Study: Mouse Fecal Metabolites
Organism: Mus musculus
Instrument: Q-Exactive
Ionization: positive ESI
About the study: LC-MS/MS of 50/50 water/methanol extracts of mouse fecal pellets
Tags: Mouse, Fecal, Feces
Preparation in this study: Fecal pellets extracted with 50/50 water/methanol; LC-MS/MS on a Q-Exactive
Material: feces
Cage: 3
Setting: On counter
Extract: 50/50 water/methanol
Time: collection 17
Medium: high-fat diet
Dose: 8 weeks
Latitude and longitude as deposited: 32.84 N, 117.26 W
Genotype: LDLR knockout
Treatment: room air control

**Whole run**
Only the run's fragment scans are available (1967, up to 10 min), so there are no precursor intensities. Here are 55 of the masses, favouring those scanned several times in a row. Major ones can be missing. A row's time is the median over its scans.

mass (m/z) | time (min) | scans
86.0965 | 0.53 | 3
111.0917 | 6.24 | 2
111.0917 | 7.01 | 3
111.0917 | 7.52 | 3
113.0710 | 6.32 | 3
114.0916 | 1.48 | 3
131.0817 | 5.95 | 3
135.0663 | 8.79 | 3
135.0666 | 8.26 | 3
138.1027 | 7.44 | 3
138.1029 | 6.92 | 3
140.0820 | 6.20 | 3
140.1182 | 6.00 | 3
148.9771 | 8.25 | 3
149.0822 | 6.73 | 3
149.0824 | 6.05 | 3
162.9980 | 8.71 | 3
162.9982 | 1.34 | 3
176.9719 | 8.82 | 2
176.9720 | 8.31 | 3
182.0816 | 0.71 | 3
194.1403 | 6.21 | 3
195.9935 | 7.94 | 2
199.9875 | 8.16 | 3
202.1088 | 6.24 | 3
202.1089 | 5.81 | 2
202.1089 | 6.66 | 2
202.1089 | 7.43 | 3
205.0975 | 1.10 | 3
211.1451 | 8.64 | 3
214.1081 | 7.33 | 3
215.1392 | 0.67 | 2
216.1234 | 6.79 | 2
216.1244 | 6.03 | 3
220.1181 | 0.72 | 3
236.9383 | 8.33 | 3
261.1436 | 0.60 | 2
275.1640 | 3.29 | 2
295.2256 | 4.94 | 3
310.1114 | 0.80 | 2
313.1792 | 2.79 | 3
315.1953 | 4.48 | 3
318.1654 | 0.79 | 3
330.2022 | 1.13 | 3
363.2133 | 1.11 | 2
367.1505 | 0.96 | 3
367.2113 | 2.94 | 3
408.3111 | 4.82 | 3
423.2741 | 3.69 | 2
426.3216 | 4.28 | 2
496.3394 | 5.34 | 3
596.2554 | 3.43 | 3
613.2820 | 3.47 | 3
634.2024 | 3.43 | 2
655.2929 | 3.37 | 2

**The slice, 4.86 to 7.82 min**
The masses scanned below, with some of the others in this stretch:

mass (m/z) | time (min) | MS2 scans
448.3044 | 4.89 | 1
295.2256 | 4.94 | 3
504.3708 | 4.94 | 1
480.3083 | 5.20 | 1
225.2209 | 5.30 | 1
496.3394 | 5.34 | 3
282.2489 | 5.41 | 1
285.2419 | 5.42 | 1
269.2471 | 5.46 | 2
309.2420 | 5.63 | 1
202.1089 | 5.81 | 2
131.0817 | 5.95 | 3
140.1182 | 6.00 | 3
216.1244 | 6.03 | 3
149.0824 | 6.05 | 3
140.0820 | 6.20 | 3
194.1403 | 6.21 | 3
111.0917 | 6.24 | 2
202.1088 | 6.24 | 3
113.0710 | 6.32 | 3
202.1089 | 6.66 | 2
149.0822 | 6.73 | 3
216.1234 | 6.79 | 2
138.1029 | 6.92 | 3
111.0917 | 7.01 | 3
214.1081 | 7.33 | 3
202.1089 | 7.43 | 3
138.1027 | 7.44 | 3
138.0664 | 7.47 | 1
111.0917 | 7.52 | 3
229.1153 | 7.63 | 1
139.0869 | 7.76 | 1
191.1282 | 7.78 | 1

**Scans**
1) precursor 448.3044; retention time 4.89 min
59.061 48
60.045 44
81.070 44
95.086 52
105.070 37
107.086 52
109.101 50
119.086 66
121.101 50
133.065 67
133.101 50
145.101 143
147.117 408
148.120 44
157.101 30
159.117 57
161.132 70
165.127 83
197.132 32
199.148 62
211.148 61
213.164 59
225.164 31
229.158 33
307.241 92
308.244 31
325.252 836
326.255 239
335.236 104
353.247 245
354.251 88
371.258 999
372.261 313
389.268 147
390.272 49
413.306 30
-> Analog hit: 6-acetyloxy-7-ethenyl-1,4a,7-trimethyl-3,4,4b,5,6,8,10,10a-octahydro-2H-phenanthrene-1-carboxylic acid | C=CC1(C)CC2=CCC3C(C)(C(=O)O)CCCC3(C)C2CC1OC(C)=O | [M+NH4]+ | delta +70.0419 | +C4H6O. That gives C26H38O5 ([M+NH4]+). The scaffold is a hypothesis.
Fragment ions:
  81.070 = C6H9+
  95.086 = C7H11+
  105.070 = C8H9+
  107.086 = C8H11+
  109.101 = C8H13+
  119.086 = C9H11+
  121.101 = C9H13+
  133.101 = C10H13+
  145.101 = C11H13+
  147.117 = C11H15+
  157.101 = C12H13+
  159.117 = C12H15+
  161.132 = C12H17+
  165.127 = C11H17O+
  199.148 = C15H19+
  213.164 = C16H21+
  225.164 = C17H21+
  229.158 = C16H21O+
  325.252 = C23H33O+
  353.247 = C24H33O2+
  371.258 = C24H35O3+ loss of C2H7NO2

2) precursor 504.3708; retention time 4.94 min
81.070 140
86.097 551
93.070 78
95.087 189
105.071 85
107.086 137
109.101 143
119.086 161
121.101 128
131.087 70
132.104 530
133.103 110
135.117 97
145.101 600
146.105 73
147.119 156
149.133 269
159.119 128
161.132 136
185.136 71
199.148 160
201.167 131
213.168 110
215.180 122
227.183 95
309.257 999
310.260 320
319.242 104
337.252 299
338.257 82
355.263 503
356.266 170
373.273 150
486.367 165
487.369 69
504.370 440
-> Level 3: related to the [M+H]+ ion of 12-Ketolithocholic acid, CC(CCC(=O)O)C1CCC2C3CCC4CC(O)CCC4(C)C3CC(=O)C12C, with +C6H11NO (+113.0841 Da). Formula C30H49NO5, [M+H]+. Suggests a leucine or isoleucine residue added. The formula is firmer than the structure.
Fragment ions:
  81.070 = C6H9+
  93.070 = C7H9+
  95.087 = C7H11+
  107.086 = C8H11+
  109.101 = C8H13+
  119.086 = C9H11+
  121.101 = C9H13+
  135.117 = C10H15+
  145.101 = C11H13+
  149.133 = C11H17+
  161.132 = C12H17+
  199.148 = C15H19+
  215.180 = C16H23+
  309.257 = C23H33+
  355.263 = C24H35O2+
  373.273 = C24H37O3+
  504.370 = C30H50NO5+ precursor

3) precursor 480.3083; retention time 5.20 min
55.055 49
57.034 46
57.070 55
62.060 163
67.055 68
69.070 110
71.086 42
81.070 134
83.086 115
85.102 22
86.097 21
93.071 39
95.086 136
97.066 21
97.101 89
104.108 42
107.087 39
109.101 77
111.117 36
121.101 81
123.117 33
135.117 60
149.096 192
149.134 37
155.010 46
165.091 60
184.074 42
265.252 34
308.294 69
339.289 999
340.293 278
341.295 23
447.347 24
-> [M+H]+ of LPE 18:1, C23H46NO7P (rule-based lipid annotation).
Fragment ions:
  55.055 = C4H7+
  57.034 = C3H5O+
  57.070 = C4H9+
  62.060 = C2H8NO+
  67.055 = C5H7+
  69.070 = C5H9+
  71.086 = C5H11+
  81.070 = C6H9+
  83.086 = C6H11+
  95.086 = C7H11+
  97.101 = C7H13+
  109.101 = C8H13+
  121.101 = C9H13+
  135.117 = C10H15+
  149.096 = C10H13O+
  155.010 = C3H8O5P+
  165.091 = C10H13O2+
  308.294 = C20H38NO+
  339.289 = C21H39O3+

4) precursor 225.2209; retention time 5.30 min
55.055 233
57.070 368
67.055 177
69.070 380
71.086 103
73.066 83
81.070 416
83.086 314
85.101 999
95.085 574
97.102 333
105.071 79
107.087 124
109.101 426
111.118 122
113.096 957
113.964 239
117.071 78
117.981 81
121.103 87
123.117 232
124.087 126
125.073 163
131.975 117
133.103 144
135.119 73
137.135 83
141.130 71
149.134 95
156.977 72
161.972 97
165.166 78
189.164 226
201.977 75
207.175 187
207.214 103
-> Ion formula C15H29O+; adduct and structure open.
Fragment ions:
  55.055 = C4H7+
  57.070 = C4H9+
  67.055 = C5H7+
  69.070 = C5H9+
  71.086 = C5H11+
  73.066 = C4H9O+
  81.070 = C6H9+
  83.086 = C6H11+
  85.101 = C6H13+
  95.085 = C7H11+
  97.102 = C7H13+
  109.101 = C8H13+
  113.096 = C7H13O+
  123.117 = C9H15+

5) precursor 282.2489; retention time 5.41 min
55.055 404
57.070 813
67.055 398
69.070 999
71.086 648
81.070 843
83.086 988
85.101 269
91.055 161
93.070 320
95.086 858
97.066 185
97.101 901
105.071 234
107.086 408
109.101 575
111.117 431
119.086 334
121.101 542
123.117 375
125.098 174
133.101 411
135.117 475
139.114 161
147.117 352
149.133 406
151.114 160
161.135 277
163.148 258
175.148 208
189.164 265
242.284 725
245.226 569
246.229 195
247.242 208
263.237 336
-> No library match. Formula: undetermined. By mass alone: 81.070 C6H9+, 71.086 C5H11+, 69.070 C5H9+, 67.055 C5H7+, 57.070 C4H9+, 55.055 C4H7+.

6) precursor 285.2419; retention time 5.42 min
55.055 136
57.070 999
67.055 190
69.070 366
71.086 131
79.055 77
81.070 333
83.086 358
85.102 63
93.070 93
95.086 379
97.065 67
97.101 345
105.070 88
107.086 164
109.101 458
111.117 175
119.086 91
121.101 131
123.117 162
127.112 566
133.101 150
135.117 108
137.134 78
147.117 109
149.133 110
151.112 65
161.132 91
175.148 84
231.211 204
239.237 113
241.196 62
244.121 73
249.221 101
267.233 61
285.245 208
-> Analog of FA 18:2;O; mass difference -12.0000, -C. So [M+H]+ of C17H32O3. The link is tentative.
Fragment ions:
  55.055 = C4H7+
  57.070 = C4H9+
  67.055 = C5H7+
  69.070 = C5H9+
  71.086 = C5H11+
  79.055 = C6H7+
  81.070 = C6H9+
  83.086 = C6H11+
  85.102 = C6H13+
  93.070 = C7H9+
  95.086 = C7H11+
  97.065 = C6H9O+
  97.101 = C7H13+
  105.070 = C8H9+
  107.086 = C8H11+
  109.101 = C8H13+
  111.117 = C8H15+
  119.086 = C9H11+
  121.101 = C9H13+
  123.117 = C9H15+
  127.112 = C8H15O+
  133.101 = C10H13+
  135.117 = C10H15+
  147.117 = C11H15+
  149.133 = C11H17+
  231.211 = C17H27+ loss of 3 H2O
  249.221 = C17H29O+ loss of 2 H2O
  267.233 = C17H31O2+ loss of H2O
  285.245 = C17H33O3+ precursor

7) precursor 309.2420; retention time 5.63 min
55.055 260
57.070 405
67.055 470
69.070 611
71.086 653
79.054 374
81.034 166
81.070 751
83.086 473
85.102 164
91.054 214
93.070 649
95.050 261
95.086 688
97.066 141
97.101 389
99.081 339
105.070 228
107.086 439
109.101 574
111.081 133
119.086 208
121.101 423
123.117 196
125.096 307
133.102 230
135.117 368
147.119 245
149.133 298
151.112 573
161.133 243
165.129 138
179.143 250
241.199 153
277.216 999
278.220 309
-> Ion formula C19H33O3+; adduct and structure open.
Fragment ions:
  55.055 = C4H7+
  57.070 = C4H9+
  67.055 = C5H7+
  69.070 = C5H9+
  71.086 = C5H11+
  79.054 = C6H7+
  81.034 = C5H5O+
  81.070 = C6H9+
  83.086 = C6H11+
  85.102 = C6H13+
  91.054 = C7H7+
  93.070 = C7H9+
  95.050 = C6H7O+
  95.086 = C7H11+
  97.066 = C6H9O+
  97.101 = C7H13+
  99.081 = C6H11O+
  105.070 = C8H9+
  107.086 = C8H11+
  109.101 = C8H13+
  111.081 = C7H11O+
  119.086 = C9H11+
  121.101 = C9H13+
  123.117 = C9H15+
  125.096 = C8H13O+
  133.102 = C10H13+
  135.117 = C10H15+
  149.133 = C11H17+
  151.112 = C10H15O+
  161.133 = C12H17+
  179.143 = C12H19O+
  277.216 = C18H29O2+ loss of CH4O

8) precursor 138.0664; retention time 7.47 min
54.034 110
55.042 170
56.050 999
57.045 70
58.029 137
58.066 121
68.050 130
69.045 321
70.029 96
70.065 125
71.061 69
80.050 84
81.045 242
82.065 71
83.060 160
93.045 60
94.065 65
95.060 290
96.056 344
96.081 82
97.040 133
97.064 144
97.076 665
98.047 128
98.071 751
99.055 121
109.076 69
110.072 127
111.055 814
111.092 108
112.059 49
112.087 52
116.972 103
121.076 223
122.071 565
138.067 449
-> Ion formula probably C6H8N3O+.
Fragment ions:
  54.034 = C3H4N+ loss of C3H4N2O
  56.050 = C3H6N+ loss of C3H2N2O
  57.045 = C2H5N2+ loss of C4H3NO
  58.029 = C2H4NO+ loss of C4H4N2
  68.050 = C4H6N+ loss of C2H2N2O
  69.045 = C3H5N2+ loss of C3H3NO
  70.029 = C3H4NO+ loss of C3H4N2
  70.065 = C4H8N+ loss of C2N2O
  71.061 = C3H7N2+ loss of C3HNO
  80.050 = C5H6N+ loss of CH2N2O
  81.045 = C4H5N2+ loss of C2H3NO
  82.065 = C5H8N+ loss of CN2O
  83.060 = C4H7N2+ loss of C2HNO
  93.045 = C5H5N2+ loss of CH3NO
  95.060 = C5H7N2+ loss of HNCO
  96.056 = C4H6N3+ loss of C2H2O
  97.040 = C4H5N2O+ loss of C2H3N
  99.055 = C4H7N2O+ loss of C2HN
  110.072 = C5H8N3+ loss of CO
  111.055 = C5H7N2O+ loss of HCN
  138.067 = C6H8N3O+ precursor

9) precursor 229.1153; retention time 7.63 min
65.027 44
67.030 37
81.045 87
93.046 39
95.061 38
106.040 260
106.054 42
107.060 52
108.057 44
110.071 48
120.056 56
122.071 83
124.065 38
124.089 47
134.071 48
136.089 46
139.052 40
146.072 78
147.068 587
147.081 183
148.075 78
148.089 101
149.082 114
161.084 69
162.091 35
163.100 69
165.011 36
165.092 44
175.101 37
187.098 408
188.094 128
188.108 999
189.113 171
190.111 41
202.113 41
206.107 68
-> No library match. Formula: undetermined.

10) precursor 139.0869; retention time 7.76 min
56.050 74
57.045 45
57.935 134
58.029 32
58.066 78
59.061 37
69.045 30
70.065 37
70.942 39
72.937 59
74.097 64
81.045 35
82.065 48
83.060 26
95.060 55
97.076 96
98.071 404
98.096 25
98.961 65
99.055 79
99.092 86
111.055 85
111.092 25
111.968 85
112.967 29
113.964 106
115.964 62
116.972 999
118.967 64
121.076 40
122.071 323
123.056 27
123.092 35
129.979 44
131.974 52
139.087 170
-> Ion formula probably C7H11N2O+. The call may need more than this one scan. Much of the strong signal is not assigned to this ion.

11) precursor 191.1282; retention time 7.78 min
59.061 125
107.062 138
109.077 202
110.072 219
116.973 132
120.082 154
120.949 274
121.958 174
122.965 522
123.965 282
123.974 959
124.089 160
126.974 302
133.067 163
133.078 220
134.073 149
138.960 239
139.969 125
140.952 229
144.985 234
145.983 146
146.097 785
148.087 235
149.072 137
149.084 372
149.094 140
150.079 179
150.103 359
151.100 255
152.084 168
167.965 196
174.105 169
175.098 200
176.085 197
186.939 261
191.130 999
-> Ion formula probably C10H15N4+. The call may need more than this one scan. Much of the strong signal is not assigned to this ion.

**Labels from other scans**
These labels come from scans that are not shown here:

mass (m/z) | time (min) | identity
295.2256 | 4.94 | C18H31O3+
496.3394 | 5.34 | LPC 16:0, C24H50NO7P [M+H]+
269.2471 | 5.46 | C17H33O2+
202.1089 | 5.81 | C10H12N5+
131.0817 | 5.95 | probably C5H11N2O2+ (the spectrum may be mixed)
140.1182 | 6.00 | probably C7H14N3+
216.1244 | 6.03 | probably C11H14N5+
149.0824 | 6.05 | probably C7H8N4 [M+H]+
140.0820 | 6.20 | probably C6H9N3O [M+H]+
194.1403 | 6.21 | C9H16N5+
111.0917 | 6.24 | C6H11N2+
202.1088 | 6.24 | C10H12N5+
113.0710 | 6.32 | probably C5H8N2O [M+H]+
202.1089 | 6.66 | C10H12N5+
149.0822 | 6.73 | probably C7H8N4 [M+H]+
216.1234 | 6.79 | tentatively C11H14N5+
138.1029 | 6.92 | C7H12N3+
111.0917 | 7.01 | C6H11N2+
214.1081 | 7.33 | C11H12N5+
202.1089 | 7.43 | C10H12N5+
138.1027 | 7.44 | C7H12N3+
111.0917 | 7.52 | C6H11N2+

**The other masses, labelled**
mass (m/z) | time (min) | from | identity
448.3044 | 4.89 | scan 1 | probably C26H38O5 [M+NH4]+
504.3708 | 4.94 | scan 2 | probably C30H49NO5 [M+H]+
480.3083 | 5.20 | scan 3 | LPE 18:1, C23H46NO7P [M+H]+
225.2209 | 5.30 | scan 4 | C15H29O+
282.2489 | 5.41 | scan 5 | unassigned
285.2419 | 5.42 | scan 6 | probably C17H32O3 [M+H]+
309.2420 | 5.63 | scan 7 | C19H33O3+
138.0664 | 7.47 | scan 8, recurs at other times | tentatively C6H8N3O+ (perhaps background, or a peak's tail)
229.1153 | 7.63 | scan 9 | unassigned
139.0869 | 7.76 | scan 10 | tentatively C7H11N2O+ (the spectrum may be mixed)
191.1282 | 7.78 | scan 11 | tentatively C10H15N4+ (the spectrum may be mixed)